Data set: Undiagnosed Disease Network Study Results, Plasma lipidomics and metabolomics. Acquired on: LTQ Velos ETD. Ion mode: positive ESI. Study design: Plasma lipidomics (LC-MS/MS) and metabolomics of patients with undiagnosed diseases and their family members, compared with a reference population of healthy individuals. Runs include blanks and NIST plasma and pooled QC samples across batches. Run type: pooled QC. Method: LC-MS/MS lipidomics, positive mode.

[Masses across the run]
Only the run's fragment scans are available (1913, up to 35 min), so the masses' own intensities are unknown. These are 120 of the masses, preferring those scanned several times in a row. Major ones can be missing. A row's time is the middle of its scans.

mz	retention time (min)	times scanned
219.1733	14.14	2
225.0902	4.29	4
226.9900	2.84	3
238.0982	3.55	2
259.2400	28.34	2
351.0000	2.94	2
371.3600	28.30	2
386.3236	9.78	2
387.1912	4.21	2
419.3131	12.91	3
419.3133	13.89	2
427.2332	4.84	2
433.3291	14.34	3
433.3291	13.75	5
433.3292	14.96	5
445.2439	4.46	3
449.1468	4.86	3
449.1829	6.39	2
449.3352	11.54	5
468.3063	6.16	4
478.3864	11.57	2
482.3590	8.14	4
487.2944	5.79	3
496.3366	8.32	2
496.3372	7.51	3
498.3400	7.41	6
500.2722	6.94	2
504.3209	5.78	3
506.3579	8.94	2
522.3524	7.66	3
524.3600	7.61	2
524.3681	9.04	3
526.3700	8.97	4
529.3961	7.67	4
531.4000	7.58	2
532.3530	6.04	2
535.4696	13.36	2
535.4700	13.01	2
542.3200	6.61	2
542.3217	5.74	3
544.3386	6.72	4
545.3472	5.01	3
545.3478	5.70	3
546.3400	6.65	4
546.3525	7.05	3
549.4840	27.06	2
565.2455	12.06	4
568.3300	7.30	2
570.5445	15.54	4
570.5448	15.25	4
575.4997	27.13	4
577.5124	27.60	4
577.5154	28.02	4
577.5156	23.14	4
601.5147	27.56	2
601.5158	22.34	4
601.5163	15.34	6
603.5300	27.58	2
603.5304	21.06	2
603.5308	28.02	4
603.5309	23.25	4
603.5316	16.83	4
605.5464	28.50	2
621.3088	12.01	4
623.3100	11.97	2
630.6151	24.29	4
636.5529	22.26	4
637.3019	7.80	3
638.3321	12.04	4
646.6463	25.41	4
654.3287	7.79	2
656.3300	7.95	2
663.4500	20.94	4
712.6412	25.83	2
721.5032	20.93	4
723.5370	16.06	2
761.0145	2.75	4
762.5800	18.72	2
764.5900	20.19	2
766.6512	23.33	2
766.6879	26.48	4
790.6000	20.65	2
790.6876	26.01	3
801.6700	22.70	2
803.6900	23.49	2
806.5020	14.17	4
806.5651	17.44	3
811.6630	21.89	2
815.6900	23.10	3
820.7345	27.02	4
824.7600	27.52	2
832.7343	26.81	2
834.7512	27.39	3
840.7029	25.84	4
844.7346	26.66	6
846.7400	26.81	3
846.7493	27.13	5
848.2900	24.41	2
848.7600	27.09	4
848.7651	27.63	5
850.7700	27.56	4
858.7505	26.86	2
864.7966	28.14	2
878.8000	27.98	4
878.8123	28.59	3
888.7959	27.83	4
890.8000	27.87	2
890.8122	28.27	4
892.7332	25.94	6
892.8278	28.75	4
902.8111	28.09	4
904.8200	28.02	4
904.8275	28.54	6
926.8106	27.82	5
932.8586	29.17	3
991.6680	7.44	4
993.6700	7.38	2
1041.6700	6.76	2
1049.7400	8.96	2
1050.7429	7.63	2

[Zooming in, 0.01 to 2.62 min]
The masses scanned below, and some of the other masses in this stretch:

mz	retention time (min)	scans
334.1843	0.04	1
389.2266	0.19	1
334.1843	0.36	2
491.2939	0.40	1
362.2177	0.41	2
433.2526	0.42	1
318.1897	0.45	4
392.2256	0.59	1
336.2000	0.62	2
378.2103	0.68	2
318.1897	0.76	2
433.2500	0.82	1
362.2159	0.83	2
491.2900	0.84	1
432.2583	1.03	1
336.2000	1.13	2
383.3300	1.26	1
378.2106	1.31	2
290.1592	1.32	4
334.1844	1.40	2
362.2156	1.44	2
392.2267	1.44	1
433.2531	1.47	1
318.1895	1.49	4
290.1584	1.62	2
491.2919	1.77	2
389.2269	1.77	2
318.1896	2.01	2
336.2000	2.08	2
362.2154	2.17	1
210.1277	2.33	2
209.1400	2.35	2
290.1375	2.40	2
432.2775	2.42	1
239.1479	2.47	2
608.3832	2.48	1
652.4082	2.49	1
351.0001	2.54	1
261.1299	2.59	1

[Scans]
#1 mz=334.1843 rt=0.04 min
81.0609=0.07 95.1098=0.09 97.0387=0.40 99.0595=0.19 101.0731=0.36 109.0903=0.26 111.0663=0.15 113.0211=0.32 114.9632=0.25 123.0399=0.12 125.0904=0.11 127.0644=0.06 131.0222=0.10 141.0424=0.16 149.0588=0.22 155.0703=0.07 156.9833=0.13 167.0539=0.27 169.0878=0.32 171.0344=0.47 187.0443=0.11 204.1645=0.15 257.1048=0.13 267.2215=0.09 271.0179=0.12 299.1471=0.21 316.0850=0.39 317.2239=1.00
Precursor loses H2O + NH3 to 299.1471. Low-mass fragments fit 155.0703 C8H11O3+, 111.0663 C4H7N4+. No formula scored well. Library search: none.

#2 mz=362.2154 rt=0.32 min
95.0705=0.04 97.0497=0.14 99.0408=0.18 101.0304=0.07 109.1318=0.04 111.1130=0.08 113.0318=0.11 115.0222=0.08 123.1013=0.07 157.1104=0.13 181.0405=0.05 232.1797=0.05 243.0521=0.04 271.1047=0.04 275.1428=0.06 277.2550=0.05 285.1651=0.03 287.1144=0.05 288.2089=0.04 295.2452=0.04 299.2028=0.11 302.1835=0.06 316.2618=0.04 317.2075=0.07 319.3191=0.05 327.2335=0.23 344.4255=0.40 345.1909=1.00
Ion formula C17H32NO7+; adduct and structure open. A better scan would help confirm this.

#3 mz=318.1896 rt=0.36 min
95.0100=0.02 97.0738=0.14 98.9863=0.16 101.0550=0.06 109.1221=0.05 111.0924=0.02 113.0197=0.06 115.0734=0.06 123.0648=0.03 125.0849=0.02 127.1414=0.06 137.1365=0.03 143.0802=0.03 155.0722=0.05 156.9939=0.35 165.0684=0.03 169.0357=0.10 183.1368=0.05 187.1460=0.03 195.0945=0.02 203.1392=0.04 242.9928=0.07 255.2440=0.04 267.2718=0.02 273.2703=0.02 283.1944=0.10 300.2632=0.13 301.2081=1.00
Ion formula C15H28NO6+; adduct and structure open. A better scan would help confirm this. Much of the strong signal is not assigned to this ion.

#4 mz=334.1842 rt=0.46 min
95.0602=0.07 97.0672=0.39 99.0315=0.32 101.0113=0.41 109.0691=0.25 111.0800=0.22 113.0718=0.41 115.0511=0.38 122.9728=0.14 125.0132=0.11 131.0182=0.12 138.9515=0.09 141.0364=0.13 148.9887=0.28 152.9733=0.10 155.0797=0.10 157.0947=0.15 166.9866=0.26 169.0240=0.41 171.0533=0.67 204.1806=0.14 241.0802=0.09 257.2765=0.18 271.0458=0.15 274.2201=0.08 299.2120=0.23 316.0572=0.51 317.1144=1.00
Low-mass fragments fit 111.0800 C7H11O+, 95.0602 C5H7N2+. No formula scored well. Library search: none.

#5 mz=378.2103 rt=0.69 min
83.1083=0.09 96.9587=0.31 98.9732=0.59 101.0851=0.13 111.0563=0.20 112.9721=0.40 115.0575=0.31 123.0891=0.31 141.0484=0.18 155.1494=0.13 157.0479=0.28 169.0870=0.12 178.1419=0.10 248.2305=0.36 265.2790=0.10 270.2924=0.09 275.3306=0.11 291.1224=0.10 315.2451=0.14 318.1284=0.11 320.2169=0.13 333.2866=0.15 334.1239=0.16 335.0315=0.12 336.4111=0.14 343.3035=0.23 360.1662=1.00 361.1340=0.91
Tentative composition C17H32NO8+. A better scan would help confirm this. Much of the strong signal is not assigned to this ion.

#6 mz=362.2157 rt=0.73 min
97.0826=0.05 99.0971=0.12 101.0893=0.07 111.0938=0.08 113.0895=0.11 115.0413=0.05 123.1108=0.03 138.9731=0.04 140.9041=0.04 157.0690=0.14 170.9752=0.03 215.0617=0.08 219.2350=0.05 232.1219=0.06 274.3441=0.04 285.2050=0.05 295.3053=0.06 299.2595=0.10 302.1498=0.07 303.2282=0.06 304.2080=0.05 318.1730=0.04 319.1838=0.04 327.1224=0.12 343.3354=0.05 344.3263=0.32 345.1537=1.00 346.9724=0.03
Ion formula C17H32NO7+; adduct and structure open. A better scan would help confirm this. Much of the strong signal is not assigned to this ion.

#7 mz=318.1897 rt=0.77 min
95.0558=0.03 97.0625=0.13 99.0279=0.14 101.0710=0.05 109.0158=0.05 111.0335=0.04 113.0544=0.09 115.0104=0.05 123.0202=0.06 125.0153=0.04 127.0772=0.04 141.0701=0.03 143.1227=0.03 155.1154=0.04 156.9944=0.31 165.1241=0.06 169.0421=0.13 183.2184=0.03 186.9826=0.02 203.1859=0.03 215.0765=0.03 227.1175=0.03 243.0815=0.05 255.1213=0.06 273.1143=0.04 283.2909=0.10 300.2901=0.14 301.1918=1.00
Ion formula C15H28NO6+; adduct and structure open. A better scan would help confirm this. Much of the strong signal is not assigned to this ion.

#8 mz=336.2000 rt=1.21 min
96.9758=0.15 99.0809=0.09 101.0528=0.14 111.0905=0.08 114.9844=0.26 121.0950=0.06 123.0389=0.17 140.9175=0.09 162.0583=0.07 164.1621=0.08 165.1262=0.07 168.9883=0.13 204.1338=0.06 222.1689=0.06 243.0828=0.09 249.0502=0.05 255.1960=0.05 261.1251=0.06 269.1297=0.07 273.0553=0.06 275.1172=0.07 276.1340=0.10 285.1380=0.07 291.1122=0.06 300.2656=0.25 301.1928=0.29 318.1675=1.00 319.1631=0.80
Tentative composition C15H30NO7+. Another ion of the same compound would help confirm this.

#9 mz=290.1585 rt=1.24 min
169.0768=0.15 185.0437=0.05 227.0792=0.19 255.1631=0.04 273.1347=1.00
Ion formula C13H24NO6+; adduct and structure open. A better scan would help confirm this.

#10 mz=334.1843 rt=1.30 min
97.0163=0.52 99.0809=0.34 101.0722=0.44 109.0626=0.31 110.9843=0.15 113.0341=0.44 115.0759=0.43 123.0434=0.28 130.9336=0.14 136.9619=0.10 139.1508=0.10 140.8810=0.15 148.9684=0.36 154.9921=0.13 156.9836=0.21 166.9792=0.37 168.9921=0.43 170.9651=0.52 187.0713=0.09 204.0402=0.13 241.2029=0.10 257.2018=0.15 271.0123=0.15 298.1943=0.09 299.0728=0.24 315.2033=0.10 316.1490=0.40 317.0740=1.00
Low-mass fragments fit 123.0434 C7H7O2+, 113.0341 C4H5N2O2+. No formula scored well. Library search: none.

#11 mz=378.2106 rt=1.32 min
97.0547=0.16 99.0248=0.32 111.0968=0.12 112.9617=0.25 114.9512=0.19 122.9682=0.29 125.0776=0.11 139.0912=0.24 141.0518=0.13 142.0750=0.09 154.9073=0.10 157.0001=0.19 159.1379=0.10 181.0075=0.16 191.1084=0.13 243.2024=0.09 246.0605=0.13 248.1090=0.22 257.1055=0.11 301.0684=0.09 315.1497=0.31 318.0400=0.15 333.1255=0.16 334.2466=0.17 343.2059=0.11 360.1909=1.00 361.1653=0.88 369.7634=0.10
Tentative composition C17H32NO8+. A better scan would help confirm this. Much of the strong signal is not assigned to this ion.

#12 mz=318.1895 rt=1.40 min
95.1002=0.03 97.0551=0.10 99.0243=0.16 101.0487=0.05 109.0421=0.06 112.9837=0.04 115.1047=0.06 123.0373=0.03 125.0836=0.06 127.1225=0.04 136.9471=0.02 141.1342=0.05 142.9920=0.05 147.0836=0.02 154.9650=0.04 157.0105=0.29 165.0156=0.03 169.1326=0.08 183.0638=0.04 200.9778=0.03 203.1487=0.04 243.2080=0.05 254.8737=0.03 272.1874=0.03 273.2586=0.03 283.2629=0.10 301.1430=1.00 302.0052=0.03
Tentative composition C15H28NO6+. A better scan would help confirm this. Much of the strong signal is not assigned to this ion.

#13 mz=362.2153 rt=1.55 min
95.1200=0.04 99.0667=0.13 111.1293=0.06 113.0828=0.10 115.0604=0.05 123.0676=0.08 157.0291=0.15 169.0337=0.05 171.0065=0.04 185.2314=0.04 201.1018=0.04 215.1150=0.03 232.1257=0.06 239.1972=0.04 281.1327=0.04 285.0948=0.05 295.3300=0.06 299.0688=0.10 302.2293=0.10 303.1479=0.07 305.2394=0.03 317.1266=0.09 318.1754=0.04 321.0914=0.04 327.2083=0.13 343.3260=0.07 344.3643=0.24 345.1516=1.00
Ion formula C17H32NO7+; adduct and structure open. A better scan would help confirm this. Much of the strong signal is not assigned to this ion.

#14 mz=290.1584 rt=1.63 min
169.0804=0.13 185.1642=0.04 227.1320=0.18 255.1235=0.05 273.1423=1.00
Ion formula C13H24NO6+; adduct and structure open. A better scan would help confirm this. Much of the strong signal is not assigned to this ion.

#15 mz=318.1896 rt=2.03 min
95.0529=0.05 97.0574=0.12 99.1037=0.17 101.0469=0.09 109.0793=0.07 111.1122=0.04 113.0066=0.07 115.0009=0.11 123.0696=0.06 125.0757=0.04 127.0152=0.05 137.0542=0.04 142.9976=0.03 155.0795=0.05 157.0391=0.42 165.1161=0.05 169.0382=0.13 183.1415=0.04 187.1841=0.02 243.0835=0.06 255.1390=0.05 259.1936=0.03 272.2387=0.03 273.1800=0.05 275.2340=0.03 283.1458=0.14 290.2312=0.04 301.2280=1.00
Ion formula C15H28NO6+; adduct and structure open. A better scan would help confirm this. Much of the strong signal is not assigned to this ion.

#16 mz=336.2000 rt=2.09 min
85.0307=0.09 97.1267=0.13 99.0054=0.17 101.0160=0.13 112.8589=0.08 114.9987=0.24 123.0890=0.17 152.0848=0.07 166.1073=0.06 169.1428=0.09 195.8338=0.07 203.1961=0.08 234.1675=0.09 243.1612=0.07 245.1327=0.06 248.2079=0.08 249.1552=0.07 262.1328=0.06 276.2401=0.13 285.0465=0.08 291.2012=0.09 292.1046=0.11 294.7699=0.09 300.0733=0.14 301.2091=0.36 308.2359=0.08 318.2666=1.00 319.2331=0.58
Tentative composition C15H30NO7+. Another ion of the same compound would help confirm this. Much of the strong signal is not assigned to this ion.

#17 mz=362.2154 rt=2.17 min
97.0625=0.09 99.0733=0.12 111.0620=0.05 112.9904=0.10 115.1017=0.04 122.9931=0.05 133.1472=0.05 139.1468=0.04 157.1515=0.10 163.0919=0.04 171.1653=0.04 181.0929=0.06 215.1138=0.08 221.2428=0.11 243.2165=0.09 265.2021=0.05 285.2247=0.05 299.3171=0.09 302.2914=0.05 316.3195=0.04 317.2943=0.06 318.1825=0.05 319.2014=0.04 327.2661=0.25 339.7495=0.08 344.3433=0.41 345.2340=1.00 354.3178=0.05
Ion formula C17H32NO7+; adduct and structure open. A better scan would help confirm this. Much of the strong signal is not assigned to this ion.

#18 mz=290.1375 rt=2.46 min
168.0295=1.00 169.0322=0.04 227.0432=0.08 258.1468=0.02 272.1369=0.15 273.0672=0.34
Tentative composition C16H20NO4+.
Peaks:
  168.0295 = C7H6NO4+

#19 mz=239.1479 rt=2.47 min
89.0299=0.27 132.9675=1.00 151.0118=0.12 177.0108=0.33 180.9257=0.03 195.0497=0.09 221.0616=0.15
Ion formula C10H23O6+; adduct and structure open. A better scan would help confirm this. Much of the strong signal is not assigned to this ion.

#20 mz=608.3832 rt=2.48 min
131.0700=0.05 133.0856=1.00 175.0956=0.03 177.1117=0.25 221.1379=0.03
HO-PEG13-OH, OCCOCCOCCOCCOCCOCCOCCOCCOCCOCCOCCOCCOCCO; C26H54O14, [M+NH4]+. No standard was run. Likely class: Organooxygen compounds.
Chance of each structure for C26H54O14 [M+NH4]+:
  0.93 HO-PEG13-OH, OCCOCCOCCOCCOCCOCCOCCOCCOCCOCCOCCOCCOCCO
  0.07 other
Peaks:
  131.0700 = C6H11O3+
  133.0856 = C6H13O3+
  177.1117 = C8H17O4+

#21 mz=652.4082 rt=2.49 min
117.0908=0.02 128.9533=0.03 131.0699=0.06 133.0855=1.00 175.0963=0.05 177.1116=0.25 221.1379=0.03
[M+NH4]+ of C28H58O15, probably HO-PEG14-OH, OCCOCCOCCOCCOCCOCCOCCOCCOCCOCCOCCOCCOCCOCCO. Likely class: Organooxygen compounds.
Chance of each structure for C28H58O15 [M+NH4]+:
  0.82 HO-PEG14-OH, OCCOCCOCCOCCOCCOCCOCCOCCOCCOCCOCCOCCOCCOCCO
  0.18 other
Peaks:
  131.0699 = C6H11O3+
  133.0855 = C6H13O3+
  175.0963 = C8H15O4+
  177.1116 = C8H17O4+

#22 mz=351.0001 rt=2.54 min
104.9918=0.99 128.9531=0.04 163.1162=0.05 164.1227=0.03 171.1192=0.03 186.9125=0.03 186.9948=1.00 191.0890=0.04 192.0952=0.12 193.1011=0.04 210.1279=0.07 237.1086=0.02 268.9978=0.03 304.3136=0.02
Reads as salt cluster ion (C8H12O8Na5+).

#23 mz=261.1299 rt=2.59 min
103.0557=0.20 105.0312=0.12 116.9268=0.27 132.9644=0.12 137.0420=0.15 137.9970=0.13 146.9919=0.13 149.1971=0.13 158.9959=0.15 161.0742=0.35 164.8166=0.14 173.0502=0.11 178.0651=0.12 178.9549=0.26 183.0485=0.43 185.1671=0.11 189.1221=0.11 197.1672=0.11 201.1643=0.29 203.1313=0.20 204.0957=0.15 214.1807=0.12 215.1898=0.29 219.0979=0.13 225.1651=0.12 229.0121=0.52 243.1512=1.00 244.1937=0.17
Tentative composition C10H22NaO6+. Another ion of the same compound would help confirm this. Much of the strong signal is not assigned to this ion.

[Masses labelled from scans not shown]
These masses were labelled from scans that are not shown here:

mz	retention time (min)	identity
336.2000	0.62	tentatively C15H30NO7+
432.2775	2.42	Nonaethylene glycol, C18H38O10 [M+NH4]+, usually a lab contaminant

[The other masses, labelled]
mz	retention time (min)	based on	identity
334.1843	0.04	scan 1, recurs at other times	unknown (perhaps background, or a peak's tail)
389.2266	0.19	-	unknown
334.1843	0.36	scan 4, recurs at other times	unknown (perhaps background, or a peak's tail)
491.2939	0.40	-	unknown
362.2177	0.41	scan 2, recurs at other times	probably C17H32NO7+ (perhaps background, or a peak's tail)
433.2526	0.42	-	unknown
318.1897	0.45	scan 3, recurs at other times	probably C15H28NO6+ (the spectrum may be mixed) (perhaps background, or a peak's tail)
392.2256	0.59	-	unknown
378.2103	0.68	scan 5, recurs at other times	tentatively C17H32NO8+ (the spectrum may be mixed) (perhaps background, or a peak's tail)
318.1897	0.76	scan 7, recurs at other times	probably C15H28NO6+ (the spectrum may be mixed) (perhaps background, or a peak's tail)
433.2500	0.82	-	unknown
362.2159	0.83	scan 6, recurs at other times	probably C17H32NO7+ (the spectrum may be mixed) (perhaps background, or a peak's tail)
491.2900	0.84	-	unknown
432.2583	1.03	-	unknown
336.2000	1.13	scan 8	tentatively C15H30NO7+
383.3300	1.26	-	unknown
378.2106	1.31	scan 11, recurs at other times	tentatively C17H32NO8+ (the spectrum may be mixed) (perhaps background, or a peak's tail)
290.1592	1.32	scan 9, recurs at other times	probably C13H24NO6+ (perhaps background, or a peak's tail)
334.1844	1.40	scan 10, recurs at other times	unknown (perhaps background, or a peak's tail)
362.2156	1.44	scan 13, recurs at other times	probably C17H32NO7+ (the spectrum may be mixed) (perhaps background, or a peak's tail)
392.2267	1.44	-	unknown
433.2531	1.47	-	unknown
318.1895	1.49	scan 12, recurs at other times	tentatively C15H28NO6+ (the spectrum may be mixed) (perhaps background, or a peak's tail)
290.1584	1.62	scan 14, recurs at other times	probably C13H24NO6+ (the spectrum may be mixed) (perhaps background, or a peak's tail)
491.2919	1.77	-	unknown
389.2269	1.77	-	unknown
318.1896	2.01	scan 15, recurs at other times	probably C15H28NO6+ (the spectrum may be mixed) (perhaps background, or a peak's tail)
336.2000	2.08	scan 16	tentatively C15H30NO7+ (the spectrum may be mixed)
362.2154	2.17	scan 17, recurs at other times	probably C17H32NO7+ (the spectrum may be mixed) (perhaps background, or a peak's tail)
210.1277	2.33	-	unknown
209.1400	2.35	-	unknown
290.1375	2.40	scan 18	tentatively C16H20NO4+
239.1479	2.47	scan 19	probably C10H23O6+ (the spectrum may be mixed)
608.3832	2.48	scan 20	HO-PEG13-OH, C26H54O14 [M+NH4]+, usually a lab contaminant
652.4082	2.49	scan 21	likely HO-PEG14-OH, C28H58O15 [M+NH4]+, usually a lab contaminant
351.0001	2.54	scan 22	probably a salt cluster ion
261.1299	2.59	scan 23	tentatively C10H22NaO6+ (the spectrum may be mixed)